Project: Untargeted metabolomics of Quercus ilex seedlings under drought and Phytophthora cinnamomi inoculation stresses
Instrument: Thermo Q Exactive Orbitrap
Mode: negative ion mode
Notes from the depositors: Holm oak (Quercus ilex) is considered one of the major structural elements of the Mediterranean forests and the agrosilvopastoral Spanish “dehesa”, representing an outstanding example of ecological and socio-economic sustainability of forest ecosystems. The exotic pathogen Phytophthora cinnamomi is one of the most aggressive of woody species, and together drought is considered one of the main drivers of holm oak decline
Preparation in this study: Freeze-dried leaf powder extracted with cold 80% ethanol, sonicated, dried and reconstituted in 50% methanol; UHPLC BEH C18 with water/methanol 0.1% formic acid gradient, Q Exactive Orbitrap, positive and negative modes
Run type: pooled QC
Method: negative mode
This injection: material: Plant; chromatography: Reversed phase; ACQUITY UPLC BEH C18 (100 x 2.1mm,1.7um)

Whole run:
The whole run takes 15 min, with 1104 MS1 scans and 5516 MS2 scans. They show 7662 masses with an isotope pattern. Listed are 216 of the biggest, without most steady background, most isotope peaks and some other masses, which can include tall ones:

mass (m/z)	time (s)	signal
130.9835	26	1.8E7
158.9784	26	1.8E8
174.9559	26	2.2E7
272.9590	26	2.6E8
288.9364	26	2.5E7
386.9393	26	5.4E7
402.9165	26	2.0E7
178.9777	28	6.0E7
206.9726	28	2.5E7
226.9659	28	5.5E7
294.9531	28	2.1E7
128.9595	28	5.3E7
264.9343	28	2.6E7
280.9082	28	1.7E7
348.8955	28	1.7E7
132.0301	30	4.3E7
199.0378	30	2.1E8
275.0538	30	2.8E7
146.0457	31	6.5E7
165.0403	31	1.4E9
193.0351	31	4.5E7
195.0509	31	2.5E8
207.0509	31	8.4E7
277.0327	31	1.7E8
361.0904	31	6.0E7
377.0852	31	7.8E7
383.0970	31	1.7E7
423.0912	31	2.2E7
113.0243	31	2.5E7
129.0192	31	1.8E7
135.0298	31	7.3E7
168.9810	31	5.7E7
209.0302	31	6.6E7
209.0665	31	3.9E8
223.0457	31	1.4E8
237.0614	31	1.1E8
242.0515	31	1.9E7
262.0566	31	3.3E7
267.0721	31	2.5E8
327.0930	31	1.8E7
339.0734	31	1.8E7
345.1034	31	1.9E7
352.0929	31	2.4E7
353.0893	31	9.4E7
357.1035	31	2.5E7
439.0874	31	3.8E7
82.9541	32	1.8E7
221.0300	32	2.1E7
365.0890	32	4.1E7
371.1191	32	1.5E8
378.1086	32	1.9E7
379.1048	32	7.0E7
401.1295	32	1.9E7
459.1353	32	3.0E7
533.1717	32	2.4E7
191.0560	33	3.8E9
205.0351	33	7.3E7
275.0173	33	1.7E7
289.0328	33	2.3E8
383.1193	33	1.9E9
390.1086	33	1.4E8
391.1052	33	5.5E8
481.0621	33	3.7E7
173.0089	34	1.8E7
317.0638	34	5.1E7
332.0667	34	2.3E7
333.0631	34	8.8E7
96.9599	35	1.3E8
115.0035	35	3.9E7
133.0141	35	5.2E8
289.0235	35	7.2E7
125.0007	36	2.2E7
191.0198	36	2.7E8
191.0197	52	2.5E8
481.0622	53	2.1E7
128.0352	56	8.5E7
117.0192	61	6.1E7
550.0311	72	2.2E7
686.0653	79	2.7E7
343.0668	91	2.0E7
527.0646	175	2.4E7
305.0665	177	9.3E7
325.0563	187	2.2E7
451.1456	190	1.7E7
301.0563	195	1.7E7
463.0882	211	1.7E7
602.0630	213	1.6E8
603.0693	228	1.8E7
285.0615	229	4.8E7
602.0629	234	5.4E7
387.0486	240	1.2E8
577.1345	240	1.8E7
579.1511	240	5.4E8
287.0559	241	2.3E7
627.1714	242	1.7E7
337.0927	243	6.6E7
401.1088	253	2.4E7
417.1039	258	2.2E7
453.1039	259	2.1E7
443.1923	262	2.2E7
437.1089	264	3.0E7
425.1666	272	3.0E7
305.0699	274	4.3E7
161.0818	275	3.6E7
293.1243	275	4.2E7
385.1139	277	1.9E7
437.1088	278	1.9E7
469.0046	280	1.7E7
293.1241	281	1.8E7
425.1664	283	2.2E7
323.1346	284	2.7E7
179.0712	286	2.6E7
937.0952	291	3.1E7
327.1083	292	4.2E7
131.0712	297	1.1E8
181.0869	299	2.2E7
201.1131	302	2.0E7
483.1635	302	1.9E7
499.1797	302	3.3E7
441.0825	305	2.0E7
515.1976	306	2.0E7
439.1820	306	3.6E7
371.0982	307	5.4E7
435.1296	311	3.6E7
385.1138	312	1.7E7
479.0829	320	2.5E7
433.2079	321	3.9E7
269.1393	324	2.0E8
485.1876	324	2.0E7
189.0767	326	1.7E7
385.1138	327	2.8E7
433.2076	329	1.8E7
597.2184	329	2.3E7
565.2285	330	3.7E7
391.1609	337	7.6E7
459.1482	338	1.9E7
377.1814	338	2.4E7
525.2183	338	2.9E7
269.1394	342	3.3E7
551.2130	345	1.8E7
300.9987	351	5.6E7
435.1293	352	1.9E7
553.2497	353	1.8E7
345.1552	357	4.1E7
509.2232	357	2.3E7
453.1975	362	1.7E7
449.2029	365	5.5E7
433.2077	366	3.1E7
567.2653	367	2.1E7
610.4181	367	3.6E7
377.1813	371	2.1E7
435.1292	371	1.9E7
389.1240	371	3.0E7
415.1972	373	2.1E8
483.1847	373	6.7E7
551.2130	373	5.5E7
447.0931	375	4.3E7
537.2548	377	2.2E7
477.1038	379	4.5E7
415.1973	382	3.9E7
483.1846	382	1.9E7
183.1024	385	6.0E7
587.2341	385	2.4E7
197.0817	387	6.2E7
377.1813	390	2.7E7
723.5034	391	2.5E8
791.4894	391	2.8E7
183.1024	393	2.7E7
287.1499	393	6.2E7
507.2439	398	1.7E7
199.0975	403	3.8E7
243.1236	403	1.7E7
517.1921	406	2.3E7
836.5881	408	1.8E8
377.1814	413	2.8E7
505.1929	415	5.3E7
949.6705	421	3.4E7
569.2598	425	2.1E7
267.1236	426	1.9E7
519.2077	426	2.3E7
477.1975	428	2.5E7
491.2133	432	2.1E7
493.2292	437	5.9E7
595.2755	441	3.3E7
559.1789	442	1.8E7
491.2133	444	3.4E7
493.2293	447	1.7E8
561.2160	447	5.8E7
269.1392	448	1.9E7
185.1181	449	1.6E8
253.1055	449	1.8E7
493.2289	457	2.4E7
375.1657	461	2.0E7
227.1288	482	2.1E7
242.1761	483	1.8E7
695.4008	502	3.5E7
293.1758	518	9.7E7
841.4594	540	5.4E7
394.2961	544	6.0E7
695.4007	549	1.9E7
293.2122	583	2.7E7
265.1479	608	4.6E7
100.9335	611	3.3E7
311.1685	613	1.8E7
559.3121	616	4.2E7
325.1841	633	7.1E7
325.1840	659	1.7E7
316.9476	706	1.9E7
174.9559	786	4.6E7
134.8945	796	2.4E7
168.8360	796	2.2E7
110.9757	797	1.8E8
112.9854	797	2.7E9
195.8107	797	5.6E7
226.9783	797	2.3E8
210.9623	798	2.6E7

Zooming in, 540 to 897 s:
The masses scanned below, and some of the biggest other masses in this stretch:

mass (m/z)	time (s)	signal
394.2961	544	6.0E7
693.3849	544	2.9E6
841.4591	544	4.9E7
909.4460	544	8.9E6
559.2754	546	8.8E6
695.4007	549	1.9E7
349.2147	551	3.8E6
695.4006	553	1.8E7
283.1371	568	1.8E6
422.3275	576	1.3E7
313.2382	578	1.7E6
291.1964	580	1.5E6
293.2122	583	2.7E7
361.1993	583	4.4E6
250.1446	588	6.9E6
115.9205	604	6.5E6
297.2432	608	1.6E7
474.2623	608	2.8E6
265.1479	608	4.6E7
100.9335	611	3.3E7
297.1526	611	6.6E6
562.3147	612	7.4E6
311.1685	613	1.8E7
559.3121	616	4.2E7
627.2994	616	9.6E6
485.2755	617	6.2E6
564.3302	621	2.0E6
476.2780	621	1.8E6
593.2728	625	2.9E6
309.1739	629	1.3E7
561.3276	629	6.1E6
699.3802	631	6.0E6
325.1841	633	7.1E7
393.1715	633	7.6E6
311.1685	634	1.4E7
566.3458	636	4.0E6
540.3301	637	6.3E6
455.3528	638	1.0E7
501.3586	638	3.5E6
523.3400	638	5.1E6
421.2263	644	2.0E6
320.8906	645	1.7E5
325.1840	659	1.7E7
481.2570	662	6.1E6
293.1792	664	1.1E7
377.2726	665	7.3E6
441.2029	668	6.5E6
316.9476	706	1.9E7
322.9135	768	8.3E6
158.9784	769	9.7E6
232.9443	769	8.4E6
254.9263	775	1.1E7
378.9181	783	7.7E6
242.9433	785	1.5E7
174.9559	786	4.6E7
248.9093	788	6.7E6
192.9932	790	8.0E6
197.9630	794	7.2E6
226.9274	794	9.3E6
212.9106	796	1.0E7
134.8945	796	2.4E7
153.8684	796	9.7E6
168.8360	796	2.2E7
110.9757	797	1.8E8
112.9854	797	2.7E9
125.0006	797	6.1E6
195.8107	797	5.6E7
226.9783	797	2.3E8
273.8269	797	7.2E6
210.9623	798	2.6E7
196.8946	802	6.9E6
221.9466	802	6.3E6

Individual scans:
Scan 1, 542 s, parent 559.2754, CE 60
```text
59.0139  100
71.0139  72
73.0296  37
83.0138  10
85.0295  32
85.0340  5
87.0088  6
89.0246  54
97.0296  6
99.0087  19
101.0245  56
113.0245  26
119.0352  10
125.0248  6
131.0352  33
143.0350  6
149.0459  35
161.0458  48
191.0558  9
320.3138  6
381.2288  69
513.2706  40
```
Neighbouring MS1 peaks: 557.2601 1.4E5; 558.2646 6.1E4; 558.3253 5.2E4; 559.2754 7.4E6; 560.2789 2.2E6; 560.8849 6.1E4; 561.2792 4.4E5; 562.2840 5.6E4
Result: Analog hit: [(1S,5R)-6,6-Dimethylbicyclo[3.1.1]hept-2-en-2-yl]methyl 6-O-alpha-L-arabinopyranosyl-beta-D-glucopyranoside | CC1(C)C2CC=C(COC3OC(COC4OCC(O)C(O)C4O)C(O)C(O)C3O)C1C2 | [M+HCOO]- | delta +68.0626 | +C5H8. (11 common, 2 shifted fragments) Formula C26H42O10, [M+HCOO]-. The scaffold is a hypothesis.
Peak formulas, by exact mass: 513.2706 C26H41O10-; 381.2288 C21H33O6-; 191.0558 C7H11O6-; 161.0458 C6H9O5-; 149.0459 C5H9O5-; 131.0352 C5H7O4-; 113.0245 C5H5O3-; 101.0245 C4H5O3-; 89.0246 C3H5O3-; 85.0295 C4H5O2-; 73.0296 C3H5O2-; 71.0139 C3H3O2-; 59.0139 C2H3O2-

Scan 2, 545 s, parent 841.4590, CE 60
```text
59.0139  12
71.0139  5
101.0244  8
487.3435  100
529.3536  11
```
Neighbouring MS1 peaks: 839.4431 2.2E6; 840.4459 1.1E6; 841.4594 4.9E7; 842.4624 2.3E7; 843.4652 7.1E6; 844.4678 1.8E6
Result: Tentatively CC1OC(OC2C(OC(=O)C34CCC(C)(C)CC3C3=CCC5C6(C)CC(O)C(O)C(C)(CO)C6CCC5(C)C3(C)CC4)OC(CO)C(O)C2O)C(O)C(O)C1O or a related isomer (C42H68O14, [M+HCOO]-).
Peak formulas, by exact mass: 529.3536 C32H49O6-; 487.3435 C30H47O5-; 101.0244 C4H5O3-; 71.0139 C3H3O2-; 59.0139 C2H3O2-

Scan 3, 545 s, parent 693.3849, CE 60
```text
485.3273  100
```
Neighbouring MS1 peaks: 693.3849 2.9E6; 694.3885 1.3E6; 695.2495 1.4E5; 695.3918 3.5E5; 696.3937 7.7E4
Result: C37H57O12-; most likely C36H56O10 as [M+HCOO]-. No structure assigned.
Structure candidates for C36H56O10 [M+HCOO]-, most likely first: CC1=C2C3=CCC4C5(C)CC(O)C(O)C(C)(CO)C5CCC4(C)C3(C)CCC2(C(=O)OC2OC(CO)C(O)C(O)C2O)CCC1C, p=0.08; CC1(C)CCC2(C(=O)OC3OC(CO)C(O)C(O)C3O)CCC3(C)C(=CCC4C5(C)C(=O)CC(O)C(C)(CO)C5CCC43C)C2C1, p=0.06; CC1CCC2(C(=O)OC3OC(CO)C(O)C(O)C3O)CCC3(C)C(=CCC4C5(C)CC(O)C(=O)C(C)(C)C5CCC43C)C2C1(C)O, p=0.05; none of these, p=0.81
Peak formulas, by exact mass: 485.3273 C30H45O5-

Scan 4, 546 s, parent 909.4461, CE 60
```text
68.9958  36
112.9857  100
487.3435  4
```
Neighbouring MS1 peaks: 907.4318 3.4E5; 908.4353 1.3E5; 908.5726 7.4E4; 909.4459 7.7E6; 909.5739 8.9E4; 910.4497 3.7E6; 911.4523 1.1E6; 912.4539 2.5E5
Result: Appears at about the same time as scan 2, and the two masses fit one molecule, C42H68O14, as [M+HCOO]- there and [M+HCOO+HCOONa]- here. So this ion is probably C44H70NaO18-.
Peak formulas, by exact mass: 487.3435 C30H47O5-; 112.9857 C2H2NaO4-; 68.9958 CH2NaO2-

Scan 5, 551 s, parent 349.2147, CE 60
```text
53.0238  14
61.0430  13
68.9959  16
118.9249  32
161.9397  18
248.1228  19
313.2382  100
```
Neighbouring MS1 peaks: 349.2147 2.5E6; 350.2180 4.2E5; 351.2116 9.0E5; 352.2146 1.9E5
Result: Ion formula probably C18H34ClO4-.

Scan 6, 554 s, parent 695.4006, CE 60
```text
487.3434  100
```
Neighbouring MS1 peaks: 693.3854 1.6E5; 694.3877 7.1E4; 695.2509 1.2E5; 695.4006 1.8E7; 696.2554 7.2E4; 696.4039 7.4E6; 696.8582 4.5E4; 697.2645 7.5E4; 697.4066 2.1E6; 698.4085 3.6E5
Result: Likely Arjunglucoside II, CC1(C)CCC2(C(=O)OC3OC(CO)C(O)C(O)C3O)CCC3(C)C(=CCC4C5(C)CC(O)C(O)C(C)(CO)C5CCC43C)C2C1 or a close isomer (C36H58O10, [M+HCOO]-). Likely class: Prenol lipids.
Peak formulas, by exact mass: 487.3434 C30H47O5-

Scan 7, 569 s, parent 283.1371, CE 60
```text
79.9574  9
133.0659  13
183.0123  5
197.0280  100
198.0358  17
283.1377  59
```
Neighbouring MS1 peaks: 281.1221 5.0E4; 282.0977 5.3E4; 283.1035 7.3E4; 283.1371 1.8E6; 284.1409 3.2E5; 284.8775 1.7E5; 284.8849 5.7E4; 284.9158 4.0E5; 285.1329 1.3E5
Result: C15H23O3S-; most likely C15H24O3S as [M-H]-. No structure assigned. Likely class: Benzene and substituted derivatives.
Structure candidates for C15H24O3S [M-H]-, most likely first: CCCCCCC(C)(C)c1ccc(S(=O)(=O)O)cc1 (in silico), p=0.17; none of these, p=0.83
Peak formulas, by exact mass: 283.1377 C15H23O3S- precursor; 198.0358 C9H10O3S-•; 197.0280 C9H9O3S-; 183.0123 C8H7O3S-; 133.0659 C9H9O-

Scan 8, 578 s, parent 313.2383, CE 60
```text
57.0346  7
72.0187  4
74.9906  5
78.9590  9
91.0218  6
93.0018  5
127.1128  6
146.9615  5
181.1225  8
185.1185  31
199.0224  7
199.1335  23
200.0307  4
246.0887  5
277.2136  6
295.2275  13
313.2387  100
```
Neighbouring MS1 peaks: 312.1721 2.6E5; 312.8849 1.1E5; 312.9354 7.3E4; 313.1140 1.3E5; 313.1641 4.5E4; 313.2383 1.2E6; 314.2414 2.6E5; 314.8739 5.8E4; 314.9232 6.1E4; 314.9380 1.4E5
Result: Ion formula probably C18H33O4-. The call may need more than this one scan.
Structure candidates for C18H34O4 [M-H]-, most likely first: Octadecanedioic acid, O=C(O)CCCCCCCCCCCCCCCCC(=O)O, p=0.07; none of these, p=0.93
Peak formulas, by exact mass: 313.2387 C18H33O4- precursor; 295.2275 C18H31O3-; 199.1335 C11H19O3-; 185.1185 C10H17O3-; 181.1225 C11H17O2-; 127.1128 C8H15O-; 57.0346 C3H5O-

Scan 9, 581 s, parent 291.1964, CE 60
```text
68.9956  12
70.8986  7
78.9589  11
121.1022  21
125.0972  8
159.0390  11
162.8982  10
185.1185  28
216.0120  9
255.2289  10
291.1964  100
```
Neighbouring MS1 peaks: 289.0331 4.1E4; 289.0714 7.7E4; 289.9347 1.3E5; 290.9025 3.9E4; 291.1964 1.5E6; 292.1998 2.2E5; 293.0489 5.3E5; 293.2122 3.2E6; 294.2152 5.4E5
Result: Ion formula probably C18H27O3-. This scan alone may not settle the call.

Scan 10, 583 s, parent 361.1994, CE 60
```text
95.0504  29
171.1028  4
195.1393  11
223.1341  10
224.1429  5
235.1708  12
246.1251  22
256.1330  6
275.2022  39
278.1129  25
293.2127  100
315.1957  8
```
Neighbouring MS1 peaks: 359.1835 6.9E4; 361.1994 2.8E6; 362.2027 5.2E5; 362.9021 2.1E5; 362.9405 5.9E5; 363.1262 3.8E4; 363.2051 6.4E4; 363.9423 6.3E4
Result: Composition C19H30NaO5-; not identified further. This ion alone may not settle the call.
Peak formulas, by exact mass: 293.2127 C18H29O3-; 278.1129 C13H19NaO5-•; 275.2022 C18H27O2-; 235.1708 C15H23O2-; 223.1341 C13H19O3-; 195.1393 C12H19O2-; 171.1028 C9H15O3-; 95.0504 C6H7O-

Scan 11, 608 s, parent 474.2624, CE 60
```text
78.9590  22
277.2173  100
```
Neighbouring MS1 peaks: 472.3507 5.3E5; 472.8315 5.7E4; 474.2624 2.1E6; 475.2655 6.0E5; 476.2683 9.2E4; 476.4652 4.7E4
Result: Level 3: LPE 18:3 | C23H42NO7P | [M-H]-.
Peak formulas, by exact mass: 277.2173 C18H29O2-; 78.9590 O3P-

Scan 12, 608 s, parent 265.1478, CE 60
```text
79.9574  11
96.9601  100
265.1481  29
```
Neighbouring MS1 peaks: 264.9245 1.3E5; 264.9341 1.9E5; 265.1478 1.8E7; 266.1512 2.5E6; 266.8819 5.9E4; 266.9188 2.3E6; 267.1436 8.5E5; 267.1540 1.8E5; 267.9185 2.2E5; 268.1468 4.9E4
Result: [M-H]- of C12H26O4S: Dodecyl sulfate, CCCCCCCCCCCCOS(=O)(=O)O, or an isomer much like it.
Peak formulas, by exact mass: 265.1481 C12H25O4S- precursor; 96.9601 HO4S-

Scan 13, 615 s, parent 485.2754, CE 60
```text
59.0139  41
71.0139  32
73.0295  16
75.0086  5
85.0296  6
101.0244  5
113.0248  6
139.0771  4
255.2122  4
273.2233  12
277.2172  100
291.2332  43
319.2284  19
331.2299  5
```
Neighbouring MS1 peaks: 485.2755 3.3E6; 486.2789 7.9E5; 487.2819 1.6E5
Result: Composition C25H41O9-; not identified further.
Peak formulas, by exact mass: 319.2284 C20H31O3-; 291.2332 C19H31O2-; 277.2172 C18H29O2-; 273.2233 C19H29O-; 255.2122 C19H27-; 139.0771 C8H11O2-; 113.0248 C5H5O3-; 101.0244 C4H5O3-; 85.0296 C4H5O2-; 75.0086 C2H3O3-; 73.0295 C3H5O2-; 71.0139 C3H3O2-; 59.0139 C2H3O2-

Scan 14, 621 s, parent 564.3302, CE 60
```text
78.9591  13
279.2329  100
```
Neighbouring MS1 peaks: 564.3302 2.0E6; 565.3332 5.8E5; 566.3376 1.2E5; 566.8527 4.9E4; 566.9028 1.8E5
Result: Probably LPC 18:2, C26H50NO7P, as [M+HCOO]-.
Peak formulas, by exact mass: 279.2329 C18H31O2-; 78.9591 O3P-

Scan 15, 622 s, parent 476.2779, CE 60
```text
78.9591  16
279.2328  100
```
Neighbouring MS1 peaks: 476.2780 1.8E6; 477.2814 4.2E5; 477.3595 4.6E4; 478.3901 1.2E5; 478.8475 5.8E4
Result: Probably LPE 18:2, C23H44NO7P, as [M-H]-.
Peak formulas, by exact mass: 279.2328 C18H31O2-; 78.9591 O3P-

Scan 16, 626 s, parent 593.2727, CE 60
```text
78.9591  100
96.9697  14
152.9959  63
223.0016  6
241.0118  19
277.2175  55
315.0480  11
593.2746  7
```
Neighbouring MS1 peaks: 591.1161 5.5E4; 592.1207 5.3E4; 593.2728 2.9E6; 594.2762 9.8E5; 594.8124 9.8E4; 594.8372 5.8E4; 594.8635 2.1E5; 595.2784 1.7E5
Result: Fragments are those of a lysophosphatidylinositol. Mass fits LPI 18:3, C27H47O12P, as [M-H]-. Double-bond position and branching are not determined.
Peak formulas, by exact mass: 593.2746 C27H46O12P- precursor; 315.0480 C9H16O10P-; 277.2175 C18H29O2-; 241.0118 C6H10O8P-; 223.0016 C6H8O7P-; 152.9959 C3H6O5P-; 96.9697 H2O4P-; 78.9591 O3P-

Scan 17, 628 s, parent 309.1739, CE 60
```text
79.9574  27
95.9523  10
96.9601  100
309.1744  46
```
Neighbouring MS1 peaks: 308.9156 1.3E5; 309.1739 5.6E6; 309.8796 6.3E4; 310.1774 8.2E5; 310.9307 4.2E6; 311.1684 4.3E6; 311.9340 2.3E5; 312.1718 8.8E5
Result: Composition C14H29O5S-; not identified further. Likely class: Organic sulfuric acids and derivatives.
Peak formulas, by exact mass: 309.1744 C14H29O5S- precursor; 96.9601 HO4S-

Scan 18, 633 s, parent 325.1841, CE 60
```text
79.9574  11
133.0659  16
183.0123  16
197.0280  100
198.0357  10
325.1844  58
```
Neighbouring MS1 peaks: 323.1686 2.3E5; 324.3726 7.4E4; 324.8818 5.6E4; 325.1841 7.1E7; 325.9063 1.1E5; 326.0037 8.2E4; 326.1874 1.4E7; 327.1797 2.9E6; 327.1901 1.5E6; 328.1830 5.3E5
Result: Composition C18H29O3S-; not identified further. Likely class: Benzene and substituted derivatives.
Peak formulas, by exact mass: 325.1844 C18H29O3S- precursor; 197.0280 C9H9O3S-; 183.0123 C8H7O3S-; 133.0659 C9H9O-

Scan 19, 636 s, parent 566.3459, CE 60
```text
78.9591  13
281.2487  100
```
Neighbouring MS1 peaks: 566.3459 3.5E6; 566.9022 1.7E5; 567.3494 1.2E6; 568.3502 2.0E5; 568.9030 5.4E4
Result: Lipid LPC 18:1 (C26H52NO7P, [M+HCOO]-); chains and positions are not fixed.
Peak formulas, by exact mass: 281.2487 C18H33O2-; 78.9591 O3P-

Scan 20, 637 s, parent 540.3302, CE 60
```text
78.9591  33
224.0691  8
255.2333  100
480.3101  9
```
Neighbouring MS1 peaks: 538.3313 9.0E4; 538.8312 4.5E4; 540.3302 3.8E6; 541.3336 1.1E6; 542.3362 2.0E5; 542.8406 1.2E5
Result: [M+HCOO]- of LPC 16:0, C24H50NO7P (rule-based lipid annotation).
Peak formulas, by exact mass: 480.3101 C23H47NO7P-; 255.2333 C16H31O2-; 224.0691 C7H15NO5P-; 78.9591 O3P-

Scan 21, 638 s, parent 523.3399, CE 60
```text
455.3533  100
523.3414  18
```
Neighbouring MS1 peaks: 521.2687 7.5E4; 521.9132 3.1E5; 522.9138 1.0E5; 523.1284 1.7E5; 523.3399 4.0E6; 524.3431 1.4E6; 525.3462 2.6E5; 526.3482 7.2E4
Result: Composition C31H48NaO5-; not identified further. This ion alone may not settle the call.
Peak formulas, by exact mass: 523.3414 C31H48NaO5- precursor; 455.3533 C30H47O3-

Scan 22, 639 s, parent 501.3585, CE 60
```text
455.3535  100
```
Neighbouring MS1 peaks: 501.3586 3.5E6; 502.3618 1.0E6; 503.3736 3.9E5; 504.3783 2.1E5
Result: Composition C31H49O5-; not identified further. Likely class: Prenol lipids.
Peak formulas, by exact mass: 455.3535 C30H47O3-

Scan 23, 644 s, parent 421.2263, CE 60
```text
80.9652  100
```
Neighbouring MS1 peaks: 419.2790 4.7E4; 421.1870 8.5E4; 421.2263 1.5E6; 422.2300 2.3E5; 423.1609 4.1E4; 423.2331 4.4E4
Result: C20H37O7S-; most likely C20H38O7S as [M-H]-. No structure assigned. Likely class: Fatty Acyls.
Peak formulas, by exact mass: 80.9652 HO3S-

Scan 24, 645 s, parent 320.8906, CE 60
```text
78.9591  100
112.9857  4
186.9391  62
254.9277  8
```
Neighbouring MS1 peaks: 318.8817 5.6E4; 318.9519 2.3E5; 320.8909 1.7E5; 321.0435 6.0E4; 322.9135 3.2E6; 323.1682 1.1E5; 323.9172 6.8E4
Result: Likely inorganic or metal-containing ion.

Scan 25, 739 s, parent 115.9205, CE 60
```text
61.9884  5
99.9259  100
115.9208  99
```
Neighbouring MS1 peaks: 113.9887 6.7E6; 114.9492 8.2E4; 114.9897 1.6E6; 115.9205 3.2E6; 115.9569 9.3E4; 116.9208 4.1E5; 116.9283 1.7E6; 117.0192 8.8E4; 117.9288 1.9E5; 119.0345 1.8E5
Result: Likely inorganic or metal-containing ion.

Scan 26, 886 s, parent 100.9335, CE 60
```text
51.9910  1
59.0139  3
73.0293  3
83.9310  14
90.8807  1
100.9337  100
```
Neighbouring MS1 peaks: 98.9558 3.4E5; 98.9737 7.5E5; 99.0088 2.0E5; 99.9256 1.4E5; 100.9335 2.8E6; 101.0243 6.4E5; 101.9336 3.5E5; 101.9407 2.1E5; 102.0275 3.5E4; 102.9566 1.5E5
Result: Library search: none. No formula scored well.

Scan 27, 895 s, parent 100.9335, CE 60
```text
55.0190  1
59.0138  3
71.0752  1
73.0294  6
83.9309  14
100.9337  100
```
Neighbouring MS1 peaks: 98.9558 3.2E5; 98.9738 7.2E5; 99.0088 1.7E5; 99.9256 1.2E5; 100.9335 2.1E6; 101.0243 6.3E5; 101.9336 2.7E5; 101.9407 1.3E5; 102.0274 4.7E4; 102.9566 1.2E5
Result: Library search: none. No formula scored well.

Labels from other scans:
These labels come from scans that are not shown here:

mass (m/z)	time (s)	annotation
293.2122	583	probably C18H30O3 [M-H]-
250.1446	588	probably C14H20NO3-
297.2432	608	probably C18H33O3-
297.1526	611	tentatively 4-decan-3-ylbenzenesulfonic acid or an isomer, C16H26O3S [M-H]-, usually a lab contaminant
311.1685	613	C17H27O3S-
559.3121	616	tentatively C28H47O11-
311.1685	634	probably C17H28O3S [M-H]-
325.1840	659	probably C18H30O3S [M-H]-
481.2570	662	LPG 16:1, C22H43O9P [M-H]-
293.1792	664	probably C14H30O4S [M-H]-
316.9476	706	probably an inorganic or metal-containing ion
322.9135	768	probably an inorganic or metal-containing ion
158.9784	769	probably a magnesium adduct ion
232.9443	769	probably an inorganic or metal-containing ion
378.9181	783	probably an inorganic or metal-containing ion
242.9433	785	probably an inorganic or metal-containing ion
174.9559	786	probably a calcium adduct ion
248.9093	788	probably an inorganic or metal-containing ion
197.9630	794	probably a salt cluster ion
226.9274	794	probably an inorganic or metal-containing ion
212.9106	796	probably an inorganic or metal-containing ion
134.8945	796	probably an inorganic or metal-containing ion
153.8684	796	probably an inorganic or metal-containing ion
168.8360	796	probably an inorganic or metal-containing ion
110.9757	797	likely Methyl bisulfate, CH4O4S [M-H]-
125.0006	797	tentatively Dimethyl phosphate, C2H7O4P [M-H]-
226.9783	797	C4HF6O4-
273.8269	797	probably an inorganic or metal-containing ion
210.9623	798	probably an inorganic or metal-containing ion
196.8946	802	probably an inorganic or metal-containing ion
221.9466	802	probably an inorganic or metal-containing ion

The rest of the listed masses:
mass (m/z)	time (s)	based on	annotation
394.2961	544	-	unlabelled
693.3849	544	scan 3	probably C36H56O10 [M+HCOO]-
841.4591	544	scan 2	tentatively CC1OC(OC2C(OC(=O)C34CCC(C)(C)CC3C3=CCC5C6(C)CC(O)C(O)C(C)(CO)C6CCC5(C)C3(C)CC4)OC(CO)C(O)C2O)C(O)C(O)C1O or an isomer, C42H68O14 [M+HCOO]-
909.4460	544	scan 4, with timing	probably [M+HCOO+HCOONa]- of the molecule that gives 841.4591 (C42H68O14)
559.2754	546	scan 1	probably C26H42O10 [M+HCOO]-
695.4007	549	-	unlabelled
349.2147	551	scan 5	tentatively C18H34ClO4-
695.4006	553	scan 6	likely Arjunglucoside II or an isomer, C36H58O10 [M+HCOO]-
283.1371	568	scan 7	probably C15H24O3S [M-H]-
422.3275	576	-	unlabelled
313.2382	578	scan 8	tentatively C18H33O4-
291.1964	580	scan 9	tentatively C18H27O3-
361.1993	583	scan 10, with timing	probably [M-H+HCOONa]- of the molecule that gives 293.2122 (C18H30O3)
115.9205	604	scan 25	probably an inorganic or metal-containing ion
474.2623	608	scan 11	LPE 18:3, C23H42NO7P [M-H]-
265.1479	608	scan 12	Dodecyl sulfate or an isomer, C12H26O4S [M-H]-, usually a lab contaminant
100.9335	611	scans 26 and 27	unlabelled
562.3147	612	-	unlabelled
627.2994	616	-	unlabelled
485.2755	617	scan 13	C25H41O9-
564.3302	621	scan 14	likely LPC 18:2, C26H50NO7P [M+HCOO]-
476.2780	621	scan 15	likely LPE 18:2, C23H44NO7P [M-H]-
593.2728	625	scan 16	LPI 18:3, C27H47O12P [M-H]-
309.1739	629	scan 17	C14H29O5S-
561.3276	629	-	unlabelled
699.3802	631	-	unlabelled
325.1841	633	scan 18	C18H29O3S-
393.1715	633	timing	probably [M-H+CH3COONa]- of the molecule that gives 311.1685 (C17H28O3S)
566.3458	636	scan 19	LPC 18:1, C26H52NO7P [M+HCOO]-
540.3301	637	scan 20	LPC 16:0, C24H50NO7P [M+HCOO]-
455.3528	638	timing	probably [M-H]- of the molecule that gives 501.3586 (C30H48O3)
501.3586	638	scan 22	C31H49O5-, which with 455.3528 and 523.3400 fits [M+HCOO]- of C30H48O3
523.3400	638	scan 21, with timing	probably [M-H+HCOONa]- of the molecule that gives 501.3586 (C30H48O3)
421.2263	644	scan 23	probably C20H38O7S [M-H]-
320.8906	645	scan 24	probably an inorganic or metal-containing ion
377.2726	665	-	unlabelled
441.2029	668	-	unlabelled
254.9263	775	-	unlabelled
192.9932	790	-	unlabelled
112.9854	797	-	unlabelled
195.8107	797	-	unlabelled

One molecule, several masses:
- At 544 s, 2 masses probably come from one molecule, tentatively CC1OC(OC2C(OC(=O)C34CCC(C)(C)CC3C3=CCC5C6(C)CC(O)C(O)C(C)(CO)C6CCC5(C)C3(C)CC4)OC(CO)C(O)C2O)C(O)C(O)C1O or an isomer (C42H68O14): 841.4591 [M+HCOO]- and 909.4460 [M+HCOO+HCOONa]-.
- At 583 s, 2 masses probably come from one molecule, C18H30O3: 293.2122 [M-H]- and 361.1993 [M-H+HCOONa]-.
- At 634 s, 2 masses probably come from one molecule, C17H28O3S: 311.1685 [M-H]- and 393.1715 [M-H+CH3COONa]-.
- At 638 s, 3 masses probably come from one molecule, C30H48O3: 501.3586 [M+HCOO]-, 455.3528 [M-H]- and 523.3400 [M-H+HCOONa]-.